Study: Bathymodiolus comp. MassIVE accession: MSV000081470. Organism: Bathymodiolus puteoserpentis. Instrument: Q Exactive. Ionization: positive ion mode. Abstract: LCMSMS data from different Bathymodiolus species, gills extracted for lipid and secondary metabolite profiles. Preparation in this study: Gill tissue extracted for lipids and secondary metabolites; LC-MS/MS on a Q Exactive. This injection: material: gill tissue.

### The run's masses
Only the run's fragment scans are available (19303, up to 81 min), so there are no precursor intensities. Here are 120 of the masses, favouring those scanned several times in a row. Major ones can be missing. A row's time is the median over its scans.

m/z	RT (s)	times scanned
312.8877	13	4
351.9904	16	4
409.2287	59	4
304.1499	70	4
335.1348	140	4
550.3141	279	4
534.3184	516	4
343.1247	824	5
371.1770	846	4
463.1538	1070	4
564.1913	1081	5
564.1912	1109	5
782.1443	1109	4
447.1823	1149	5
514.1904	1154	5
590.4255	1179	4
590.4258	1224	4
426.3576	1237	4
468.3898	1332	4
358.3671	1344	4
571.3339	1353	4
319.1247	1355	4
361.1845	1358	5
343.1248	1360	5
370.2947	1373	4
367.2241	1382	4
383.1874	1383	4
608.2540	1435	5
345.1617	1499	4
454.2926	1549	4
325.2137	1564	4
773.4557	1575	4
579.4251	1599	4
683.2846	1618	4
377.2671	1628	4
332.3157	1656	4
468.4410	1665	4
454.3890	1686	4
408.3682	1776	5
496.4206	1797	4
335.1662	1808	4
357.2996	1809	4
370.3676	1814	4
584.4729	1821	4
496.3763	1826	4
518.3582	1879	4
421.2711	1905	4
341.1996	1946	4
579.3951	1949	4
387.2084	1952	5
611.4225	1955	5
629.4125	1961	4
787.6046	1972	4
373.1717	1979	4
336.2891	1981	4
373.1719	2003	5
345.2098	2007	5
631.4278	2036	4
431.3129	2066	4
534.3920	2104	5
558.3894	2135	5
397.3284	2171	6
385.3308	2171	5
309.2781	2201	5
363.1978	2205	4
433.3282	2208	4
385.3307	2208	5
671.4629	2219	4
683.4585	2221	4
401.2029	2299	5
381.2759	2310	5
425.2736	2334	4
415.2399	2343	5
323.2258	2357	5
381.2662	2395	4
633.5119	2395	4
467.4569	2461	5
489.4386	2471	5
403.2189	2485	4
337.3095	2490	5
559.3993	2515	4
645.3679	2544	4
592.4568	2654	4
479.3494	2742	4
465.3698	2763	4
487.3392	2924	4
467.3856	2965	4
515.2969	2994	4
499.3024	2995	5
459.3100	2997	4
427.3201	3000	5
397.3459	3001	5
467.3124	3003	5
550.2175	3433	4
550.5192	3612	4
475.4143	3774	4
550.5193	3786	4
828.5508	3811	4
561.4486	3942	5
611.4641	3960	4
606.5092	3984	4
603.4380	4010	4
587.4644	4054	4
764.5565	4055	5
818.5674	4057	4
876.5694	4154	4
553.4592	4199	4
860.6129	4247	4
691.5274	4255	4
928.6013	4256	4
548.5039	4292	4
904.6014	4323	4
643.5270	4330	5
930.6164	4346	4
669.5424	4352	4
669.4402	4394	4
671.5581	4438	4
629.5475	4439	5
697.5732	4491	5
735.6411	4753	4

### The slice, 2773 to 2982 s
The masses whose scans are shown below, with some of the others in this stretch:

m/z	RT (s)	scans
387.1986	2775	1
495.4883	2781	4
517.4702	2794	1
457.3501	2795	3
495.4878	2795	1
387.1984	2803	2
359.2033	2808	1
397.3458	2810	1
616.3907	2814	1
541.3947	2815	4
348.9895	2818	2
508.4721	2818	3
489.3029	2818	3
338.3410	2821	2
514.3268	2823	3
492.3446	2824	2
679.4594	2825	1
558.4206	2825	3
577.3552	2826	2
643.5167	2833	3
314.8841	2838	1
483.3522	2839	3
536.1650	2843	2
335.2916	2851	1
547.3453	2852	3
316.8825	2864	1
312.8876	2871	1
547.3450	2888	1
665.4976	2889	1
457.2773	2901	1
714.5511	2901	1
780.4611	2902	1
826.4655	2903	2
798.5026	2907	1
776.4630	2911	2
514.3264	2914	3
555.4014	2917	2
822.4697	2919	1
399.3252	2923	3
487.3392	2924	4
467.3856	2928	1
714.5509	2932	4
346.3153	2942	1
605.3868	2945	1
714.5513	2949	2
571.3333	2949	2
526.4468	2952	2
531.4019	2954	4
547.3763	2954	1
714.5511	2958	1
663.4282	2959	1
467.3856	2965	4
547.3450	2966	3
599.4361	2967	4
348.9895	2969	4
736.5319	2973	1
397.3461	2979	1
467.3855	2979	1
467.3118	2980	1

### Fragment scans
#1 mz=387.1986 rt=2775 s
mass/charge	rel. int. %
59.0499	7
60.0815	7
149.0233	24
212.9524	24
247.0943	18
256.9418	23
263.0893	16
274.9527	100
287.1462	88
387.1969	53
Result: By mass alone: 149.0233 C8H5O3+, 60.0815 C3H10N+.

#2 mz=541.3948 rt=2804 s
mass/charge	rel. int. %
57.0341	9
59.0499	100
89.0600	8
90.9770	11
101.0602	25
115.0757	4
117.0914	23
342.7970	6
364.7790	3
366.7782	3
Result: [M+H]+ of C27H56O10; best candidate, uncertain: PPG (9), CC(O)COC(C)COC(C)COC(C)COC(C)COC(C)COC(C)COC(C)COC(C)CO. Confidence 0.63. Likely class: Organooxygen compounds.
Peaks:
- m/z 57.0341 C3H5O+
- m/z 59.0499 C3H7O+
- m/z 89.0600 C4H9O2+
- m/z 101.0602 C5H9O2+
- m/z 115.0757 C6H11O2+
- m/z 117.0914 C6H13O2+
Candidates for C27H56O10 [M+H]+, with the chance of each:
- PPG (9), CC(O)COC(C)COC(C)COC(C)COC(C)COC(C)COC(C)COC(C)COC(C)CO 0.63
- not listed 0.37

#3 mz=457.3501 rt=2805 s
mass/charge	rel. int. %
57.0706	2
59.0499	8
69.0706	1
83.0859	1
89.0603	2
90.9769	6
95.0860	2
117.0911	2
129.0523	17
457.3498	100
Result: By mass alone: 117.0911 C6H13O2+, 95.0860 C7H11+, 89.0603 C4H9O2+, 83.0859 C6H11+, 69.0706 C5H9+, 57.0706 C4H9+.

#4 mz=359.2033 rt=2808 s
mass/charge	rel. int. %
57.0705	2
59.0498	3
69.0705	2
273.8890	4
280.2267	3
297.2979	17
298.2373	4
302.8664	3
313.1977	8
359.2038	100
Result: Ion formula probably C16H32NaO7+. The call may need more than this one scan.

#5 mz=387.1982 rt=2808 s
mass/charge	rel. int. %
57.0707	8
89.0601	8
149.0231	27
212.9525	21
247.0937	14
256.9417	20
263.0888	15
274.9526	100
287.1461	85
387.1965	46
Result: By mass alone: 89.0601 C4H9O2+.

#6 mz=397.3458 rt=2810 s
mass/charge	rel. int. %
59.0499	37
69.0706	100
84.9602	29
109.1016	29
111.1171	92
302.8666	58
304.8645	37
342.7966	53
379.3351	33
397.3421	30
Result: The ion is C28H45O+.

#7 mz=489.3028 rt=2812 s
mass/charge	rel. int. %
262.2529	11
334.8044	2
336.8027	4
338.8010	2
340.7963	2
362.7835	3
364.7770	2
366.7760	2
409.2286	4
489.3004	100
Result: No annotation.

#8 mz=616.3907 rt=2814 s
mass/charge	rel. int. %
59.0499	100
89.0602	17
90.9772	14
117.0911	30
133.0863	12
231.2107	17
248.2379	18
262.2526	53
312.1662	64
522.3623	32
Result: Ion formula probably C28H58NO13+. The call may need more than this one scan. Confidence 0.65.
Peaks:
- m/z 59.0499 C3H7O+
- m/z 89.0602 C4H9O2+
- m/z 117.0911 C6H13O2+
- m/z 133.0863 C6H13O3+
- m/z 231.2107 C17H27+
- m/z 248.2379 C17H30N+
- m/z 312.1662 C12H26NO8+

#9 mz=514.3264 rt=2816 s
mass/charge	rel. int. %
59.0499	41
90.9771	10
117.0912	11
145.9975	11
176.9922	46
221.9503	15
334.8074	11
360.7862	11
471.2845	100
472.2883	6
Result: Tentatively the lipid LPE O-20:2 (C25H50NO6P, [M+Na]+). Confidence 0.69.
Peaks:
- m/z 59.0499 C3H7O+
- m/z 117.0912 C6H13O2+
- m/z 145.9975 C2H6NNaO3P+
- m/z 176.9922 C3H7NaO5P+
- m/z 471.2845 C23H45NaO6P+ (loss of C2H5N)

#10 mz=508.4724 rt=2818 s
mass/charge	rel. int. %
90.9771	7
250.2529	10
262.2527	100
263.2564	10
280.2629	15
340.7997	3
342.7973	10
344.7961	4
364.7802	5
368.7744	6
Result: Tentatively the lipid Cer 32:2;O2 (C32H61NO3, [M+H]+). Confidence 0.69.
Peaks:
- m/z 250.2529 C17H32N+
- m/z 262.2527 C18H32N+

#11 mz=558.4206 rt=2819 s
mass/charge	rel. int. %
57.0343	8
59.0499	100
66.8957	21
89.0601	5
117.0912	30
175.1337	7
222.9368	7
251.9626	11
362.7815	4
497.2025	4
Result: [M+NH4]+ of C27H56O10; best candidate, uncertain: PPG (9), CC(O)COC(C)COC(C)COC(C)COC(C)COC(C)COC(C)COC(C)COC(C)CO. Confidence 0.56. Likely class: Organooxygen compounds.
Peaks:
- m/z 57.0343 C3H5O+
- m/z 59.0499 C3H7O+
- m/z 89.0601 C4H9O2+
- m/z 117.0912 C6H13O2+
- m/z 175.1337 C9H19O3+
Candidates for C27H56O10 [M+NH4]+, with the chance of each:
- PPG (9), CC(O)COC(C)COC(C)COC(C)COC(C)COC(C)COC(C)COC(C)COC(C)CO 0.56
- not listed 0.44

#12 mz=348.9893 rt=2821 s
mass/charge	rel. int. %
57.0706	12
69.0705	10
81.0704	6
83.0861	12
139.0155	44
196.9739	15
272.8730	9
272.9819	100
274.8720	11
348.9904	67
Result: Likely Tris(1-chloro-2-propyl)phosphate, CC(CCl)OP(=O)(OC(C)CCl)OC(C)CCl or a close isomer (C9H18Cl3O4P, [M+Na]+). Confidence 0.75. Likely class: Organic phosphoric acids and derivatives.
Peaks:
- m/z 57.0706 C4H9+
- m/z 69.0705 C5H9+
- m/z 81.0704 C6H9+
- m/z 83.0861 C6H11+
- m/z 272.9819 C6H13Cl2NaO4P+ (loss of C3H5Cl)
- m/z 348.9904 precursor
Candidates for C9H18Cl3O4P [M+Na]+, with the chance of each:
- Tris(1-chloro-2-propyl)phosphate, CC(CCl)OP(=O)(OC(C)CCl)OC(C)CCl 0.29
- Tris(3-chloropropyl) phosphate, O=P(OCCCCl)(OCCCCl)OCCCCl 0.05
- bis(1-chloropropan-2-yl) 2-chloropropyl phosphate, CC(Cl)COP(=O)(OC(C)CCl)OC(C)CCl 0.04
- Tris(2-chloropropyl) phosphate, CC(Cl)COP(=O)(OCC(C)Cl)OCC(C)Cl 0.03
- not listed 0.59

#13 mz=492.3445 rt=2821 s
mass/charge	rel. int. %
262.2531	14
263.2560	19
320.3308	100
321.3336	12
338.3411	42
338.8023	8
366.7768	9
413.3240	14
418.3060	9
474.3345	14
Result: The ion is C25H51NO6P+.

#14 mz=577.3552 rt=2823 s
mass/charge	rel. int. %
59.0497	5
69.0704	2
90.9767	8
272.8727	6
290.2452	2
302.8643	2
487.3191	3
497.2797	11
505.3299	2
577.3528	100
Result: By mass alone: 69.0704 C5H9+, 59.0497 C3H7O+.

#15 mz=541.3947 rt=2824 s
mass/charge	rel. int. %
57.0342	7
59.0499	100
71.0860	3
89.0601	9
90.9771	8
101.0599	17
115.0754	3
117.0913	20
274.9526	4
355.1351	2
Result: [M+H]+ of C27H56O10; best candidate, uncertain: PPG (9), CC(O)COC(C)COC(C)COC(C)COC(C)COC(C)COC(C)COC(C)COC(C)CO. Confidence 0.62. Likely class: Organooxygen compounds.
Peaks:
- m/z 57.0342 C3H5O+
- m/z 59.0499 C3H7O+
- m/z 89.0601 C4H9O2+
- m/z 101.0599 C5H9O2+
- m/z 117.0913 C6H13O2+
Candidates for C27H56O10 [M+H]+, with the chance of each:
- PPG (9), CC(O)COC(C)COC(C)COC(C)COC(C)COC(C)COC(C)COC(C)COC(C)CO 0.62
- not listed 0.38

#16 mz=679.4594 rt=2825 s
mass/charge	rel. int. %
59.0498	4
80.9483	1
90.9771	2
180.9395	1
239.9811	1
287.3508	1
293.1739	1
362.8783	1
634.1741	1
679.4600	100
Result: Ion formula probably C33H68NaO12+. Another ion of the same compound would help confirm this.

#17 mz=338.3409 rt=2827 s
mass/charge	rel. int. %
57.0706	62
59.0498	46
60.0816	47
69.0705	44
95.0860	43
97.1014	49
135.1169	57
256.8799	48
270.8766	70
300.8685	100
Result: The ion is C22H44NO+. Possibly formed in the source. Confidence 0.99.
Peaks:
- m/z 57.0706 C4H9+
- m/z 59.0498 C3H7O+
- m/z 60.0816 C3H10N+
- m/z 69.0705 C5H9+
- m/z 95.0860 C7H11+
- m/z 97.1014 C7H13+
- m/z 135.1169 C10H15+

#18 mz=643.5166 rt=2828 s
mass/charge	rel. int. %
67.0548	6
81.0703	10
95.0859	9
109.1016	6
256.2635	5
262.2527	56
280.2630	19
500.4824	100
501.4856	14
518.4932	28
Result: [M+H]+ of C36H71N2O5P; a weak lead is CCCCCCCCCC=CCCC=CC(O)C(COP(=O)(O)CCN)NC(=O)CCCCCCCCCCCCCCC or something close to it. Confidence 0.52. Likely class: Sphingolipids.
Peaks:
- m/z 67.0548 C5H7+
- m/z 81.0703 C6H9+
- m/z 95.0859 C7H11+
- m/z 109.1016 C8H13+
- m/z 256.2635 C16H34NO+
- m/z 262.2527 C18H32N+
- m/z 500.4824 C34H62NO+
- m/z 518.4932 C34H64NO2+
Candidates for C36H71N2O5P [M+H]+, with the chance of each:
- CCCCCCCCCC=CCCC=CC(O)C(COP(=O)(O)CCN)NC(=O)CCCCCCCCCCCCCCC 0.38
- not listed 0.62

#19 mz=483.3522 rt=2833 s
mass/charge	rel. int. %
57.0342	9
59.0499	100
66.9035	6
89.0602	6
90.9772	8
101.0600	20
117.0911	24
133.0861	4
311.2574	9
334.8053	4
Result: Likely PPG (8), CC(O)COC(C)COC(C)COC(C)COC(C)COC(C)COC(C)COC(C)CO or a close isomer (C24H50O9, [M+H]+). Confidence 0.80. Likely class: Organooxygen compounds.
Peaks:
- m/z 57.0342 C3H5O+
- m/z 59.0499 C3H7O+
- m/z 89.0602 C4H9O2+
- m/z 101.0600 C5H9O2+
- m/z 117.0911 C6H13O2+
- m/z 133.0861 C6H13O3+
Candidates for C24H50O9 [M+H]+, with the chance of each:
- PPG (8), CC(O)COC(C)COC(C)COC(C)COC(C)COC(C)COC(C)COC(C)CO 0.23
- CC(O)COC(C)COC(C)COC(C)COCC(C)OCC(C)OCC(C)OCC(C)O 0.13
- not listed 0.64

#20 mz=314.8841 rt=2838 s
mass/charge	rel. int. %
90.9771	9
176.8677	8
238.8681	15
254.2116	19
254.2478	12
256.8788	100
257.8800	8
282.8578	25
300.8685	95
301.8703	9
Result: Reads as inorganic or metal-containing ion. Confidence 0.80.

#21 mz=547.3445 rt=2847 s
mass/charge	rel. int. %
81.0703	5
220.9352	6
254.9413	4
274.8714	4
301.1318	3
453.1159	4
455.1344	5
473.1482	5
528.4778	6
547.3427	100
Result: By mass alone: 81.0703 C6H9+.

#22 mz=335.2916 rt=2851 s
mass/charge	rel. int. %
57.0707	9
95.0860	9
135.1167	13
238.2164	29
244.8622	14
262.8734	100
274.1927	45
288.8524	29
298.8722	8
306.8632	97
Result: By mass alone: 135.1167 C10H15+, 95.0860 C7H11+.

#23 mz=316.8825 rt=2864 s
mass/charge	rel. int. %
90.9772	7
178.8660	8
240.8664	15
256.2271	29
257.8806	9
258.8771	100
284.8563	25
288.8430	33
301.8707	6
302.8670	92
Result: Reads as inorganic or metal-containing ion. Confidence 0.80.

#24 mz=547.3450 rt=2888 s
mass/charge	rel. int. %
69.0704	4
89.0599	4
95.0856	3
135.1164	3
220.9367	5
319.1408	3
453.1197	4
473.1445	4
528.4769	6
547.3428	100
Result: By mass alone: 95.0856 C7H11+, 89.0599 C4H9O2+, 69.0704 C5H9+.

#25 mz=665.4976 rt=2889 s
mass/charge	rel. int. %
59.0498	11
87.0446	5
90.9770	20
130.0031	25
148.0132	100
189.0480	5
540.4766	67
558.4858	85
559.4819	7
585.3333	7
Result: C36H71N2NaO5P+; most likely C36H71N2O5P as [M+Na]+. No structure assigned. Another ion of the same compound would help confirm this. Confidence 0.82.
Peaks:
- m/z 59.0498 C3H7O+
- m/z 87.0446 C4H7O2+
- m/z 148.0132 C2H8NNaO3P+
- m/z 540.4766 C34H63NNaO2+

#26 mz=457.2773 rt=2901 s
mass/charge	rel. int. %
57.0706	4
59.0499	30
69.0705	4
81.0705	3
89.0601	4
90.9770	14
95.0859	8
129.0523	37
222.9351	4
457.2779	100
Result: Ion formula probably C22H42NaO8+. Confidence 0.54.
Peaks:
- m/z 57.0706 C4H9+
- m/z 59.0499 C3H7O+
- m/z 69.0705 C5H9+
- m/z 81.0705 C6H9+
- m/z 89.0601 C4H9O2+
- m/z 95.0859 C7H11+
- m/z 129.0523 C4H10NaO3+
- m/z 457.2779 precursor

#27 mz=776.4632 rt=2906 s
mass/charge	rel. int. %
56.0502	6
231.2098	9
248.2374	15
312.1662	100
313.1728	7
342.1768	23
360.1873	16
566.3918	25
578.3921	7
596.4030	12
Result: Mass differences fit C6H12O6 to 596.4030. By mass alone: 56.0502 C3H6N+.

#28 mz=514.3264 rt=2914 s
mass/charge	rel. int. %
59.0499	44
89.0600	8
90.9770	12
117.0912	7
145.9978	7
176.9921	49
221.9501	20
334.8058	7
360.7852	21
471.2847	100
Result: Tentatively the lipid LPE O-20:2 (C25H50NO6P, [M+Na]+). Confidence 0.69.
Peaks:
- m/z 59.0499 C3H7O+
- m/z 117.0912 C6H13O2+
- m/z 145.9978 C2H6NNaO3P+
- m/z 176.9921 C3H7NaO5P+
- m/z 471.2847 C23H45NaO6P+ (loss of C2H5N)

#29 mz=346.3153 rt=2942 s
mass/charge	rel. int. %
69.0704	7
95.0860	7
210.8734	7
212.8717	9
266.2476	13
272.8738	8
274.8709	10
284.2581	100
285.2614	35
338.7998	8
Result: By mass alone: 95.0860 C7H11+, 69.0704 C5H9+.

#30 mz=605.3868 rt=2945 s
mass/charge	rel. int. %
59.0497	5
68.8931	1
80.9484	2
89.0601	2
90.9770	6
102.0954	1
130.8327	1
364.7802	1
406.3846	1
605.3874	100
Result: By mass alone: 89.0601 C4H9O2+, 59.0497 C3H7O+.

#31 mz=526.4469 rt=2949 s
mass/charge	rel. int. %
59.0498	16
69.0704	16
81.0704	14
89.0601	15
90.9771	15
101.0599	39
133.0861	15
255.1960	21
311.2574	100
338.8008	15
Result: Ion formula probably C31H60NO5+.

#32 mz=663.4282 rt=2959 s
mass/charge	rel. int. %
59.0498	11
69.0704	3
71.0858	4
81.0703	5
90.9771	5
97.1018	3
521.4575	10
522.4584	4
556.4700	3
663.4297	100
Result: By mass alone: 97.1018 C7H13+, 81.0703 C6H9+, 71.0858 C5H11+, 69.0704 C5H9+, 59.0498 C3H7O+.

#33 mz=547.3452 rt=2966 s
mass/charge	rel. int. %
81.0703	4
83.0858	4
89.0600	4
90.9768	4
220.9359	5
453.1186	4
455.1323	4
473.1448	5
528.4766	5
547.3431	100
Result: By mass alone: 89.0600 C4H9O2+, 83.0858 C6H11+, 81.0703 C6H9+.

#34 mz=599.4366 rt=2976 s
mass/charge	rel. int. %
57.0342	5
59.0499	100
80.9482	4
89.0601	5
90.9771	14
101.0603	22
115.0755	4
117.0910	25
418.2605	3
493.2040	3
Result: [M+H]+ of C30H62O11; a weak lead is CC(O)COC(C)COC(C)COC(C)COC(C)COCC(C)OCC(C)OCC(C)OCC(C)OCC(C)O or something close to it. Confidence 0.52. Likely class: Organooxygen compounds.
Peaks:
- m/z 57.0342 C3H5O+
- m/z 59.0499 C3H7O+
- m/z 89.0601 C4H9O2+
- m/z 101.0603 C5H9O2+
- m/z 115.0755 C6H11O2+
- m/z 117.0910 C6H13O2+

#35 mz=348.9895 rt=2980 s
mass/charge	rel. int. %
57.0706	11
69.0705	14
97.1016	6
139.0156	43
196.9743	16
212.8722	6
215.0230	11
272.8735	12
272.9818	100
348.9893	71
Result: The ion is C9H18Cl3NaO4P+.

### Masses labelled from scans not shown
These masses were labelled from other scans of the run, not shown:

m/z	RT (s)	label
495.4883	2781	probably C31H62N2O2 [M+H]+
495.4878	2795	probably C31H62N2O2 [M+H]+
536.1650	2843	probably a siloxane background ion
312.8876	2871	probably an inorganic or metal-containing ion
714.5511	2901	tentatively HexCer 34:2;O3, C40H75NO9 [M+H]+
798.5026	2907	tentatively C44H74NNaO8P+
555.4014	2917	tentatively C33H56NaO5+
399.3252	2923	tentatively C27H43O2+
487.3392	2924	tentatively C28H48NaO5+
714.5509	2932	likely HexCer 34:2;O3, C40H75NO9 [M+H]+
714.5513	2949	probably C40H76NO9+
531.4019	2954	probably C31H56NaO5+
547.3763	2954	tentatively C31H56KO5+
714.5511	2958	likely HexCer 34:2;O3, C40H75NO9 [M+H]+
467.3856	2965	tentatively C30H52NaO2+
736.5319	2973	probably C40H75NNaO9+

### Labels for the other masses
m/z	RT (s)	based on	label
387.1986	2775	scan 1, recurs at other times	unlabelled (perhaps background, or a peak's tail)
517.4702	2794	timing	probably [M+Na]+ of the molecule that gives 495.4878 (C31H62N2O2)
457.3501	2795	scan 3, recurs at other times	unlabelled (perhaps background, or a peak's tail)
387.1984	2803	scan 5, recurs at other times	unlabelled (perhaps background, or a peak's tail)
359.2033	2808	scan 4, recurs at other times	tentatively C16H32NaO7+ (perhaps background, or a peak's tail)
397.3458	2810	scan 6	probably C28H45O+
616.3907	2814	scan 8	tentatively C28H58NO13+
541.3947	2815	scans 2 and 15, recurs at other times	tentatively PPG (9), C27H56O10 [M+H]+, usually a lab contaminant (perhaps background, or a peak's tail)
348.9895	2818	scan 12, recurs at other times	likely Tris(1-chloro-2-propyl)phosphate or an isomer, C9H18Cl3O4P [M+Na]+, usually a lab contaminant (perhaps background, or a peak's tail)
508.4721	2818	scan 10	tentatively Cer 32:2;O2, C32H61NO3 [M+H]+
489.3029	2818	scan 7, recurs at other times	unlabelled (perhaps background, or a peak's tail)
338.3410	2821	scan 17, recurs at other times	C22H44NO+ (perhaps background, or a peak's tail)
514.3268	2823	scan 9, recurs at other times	tentatively LPE O-20:2, C25H50NO6P [M+Na]+ (perhaps background, or a peak's tail)
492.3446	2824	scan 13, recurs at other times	probably C25H51NO6P+ (perhaps background, or a peak's tail)
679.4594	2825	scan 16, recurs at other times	tentatively C33H68NaO12+ (perhaps background, or a peak's tail)
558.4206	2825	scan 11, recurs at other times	tentatively PPG (9), C27H56O10 [M+NH4]+, usually a lab contaminant (perhaps background, or a peak's tail)
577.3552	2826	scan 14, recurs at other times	unlabelled (perhaps background, or a peak's tail)
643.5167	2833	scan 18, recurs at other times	tentatively CCCCCCCCCC=CCCC=CC(O)C(COP(=O)(O)CCN)NC(=O)CCCCCCCCCCCCCCC or an isomer, C36H71N2O5P [M+H]+ (perhaps background, or a peak's tail)
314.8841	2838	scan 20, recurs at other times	probably an inorganic or metal-containing ion (perhaps background, or a peak's tail)
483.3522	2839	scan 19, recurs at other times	likely PPG (8) or an isomer, C24H50O9 [M+H]+, usually a lab contaminant (perhaps background, or a peak's tail)
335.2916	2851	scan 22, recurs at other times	unlabelled (perhaps background, or a peak's tail)
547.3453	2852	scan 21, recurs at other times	unlabelled (perhaps background, or a peak's tail)
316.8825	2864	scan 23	probably an inorganic or metal-containing ion
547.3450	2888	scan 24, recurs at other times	unlabelled (perhaps background, or a peak's tail)
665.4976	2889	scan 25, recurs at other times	probably C36H71N2O5P [M+Na]+ (perhaps background, or a peak's tail)
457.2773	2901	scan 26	tentatively C22H42NaO8+
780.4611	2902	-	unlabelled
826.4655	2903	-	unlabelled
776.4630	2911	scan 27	unlabelled
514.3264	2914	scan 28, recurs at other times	tentatively LPE O-20:2, C25H50NO6P [M+Na]+ (perhaps background, or a peak's tail)
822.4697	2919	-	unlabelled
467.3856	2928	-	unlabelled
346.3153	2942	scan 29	unlabelled
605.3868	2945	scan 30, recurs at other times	unlabelled (perhaps background, or a peak's tail)
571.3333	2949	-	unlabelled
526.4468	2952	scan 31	tentatively C31H60NO5+
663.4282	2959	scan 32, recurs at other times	unlabelled (perhaps background, or a peak's tail)
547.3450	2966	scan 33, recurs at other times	unlabelled (perhaps background, or a peak's tail)
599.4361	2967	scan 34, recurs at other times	tentatively CC(O)COC(C)COC(C)COC(C)COC(C)COCC(C)OCC(C)OCC(C)OCC(C)OCC(C)O or an isomer, C30H62O11 [M+H]+, usually a lab contaminant (perhaps background, or a peak's tail)
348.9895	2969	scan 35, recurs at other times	probably C9H18Cl3NaO4P+ (perhaps background, or a peak's tail)
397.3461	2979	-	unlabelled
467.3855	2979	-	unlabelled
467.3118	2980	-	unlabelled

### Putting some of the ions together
- At 2795 s, 2 masses probably come from one molecule, C31H62N2O2: 495.4878 [M+H]+ and 517.4702 [M+Na]+.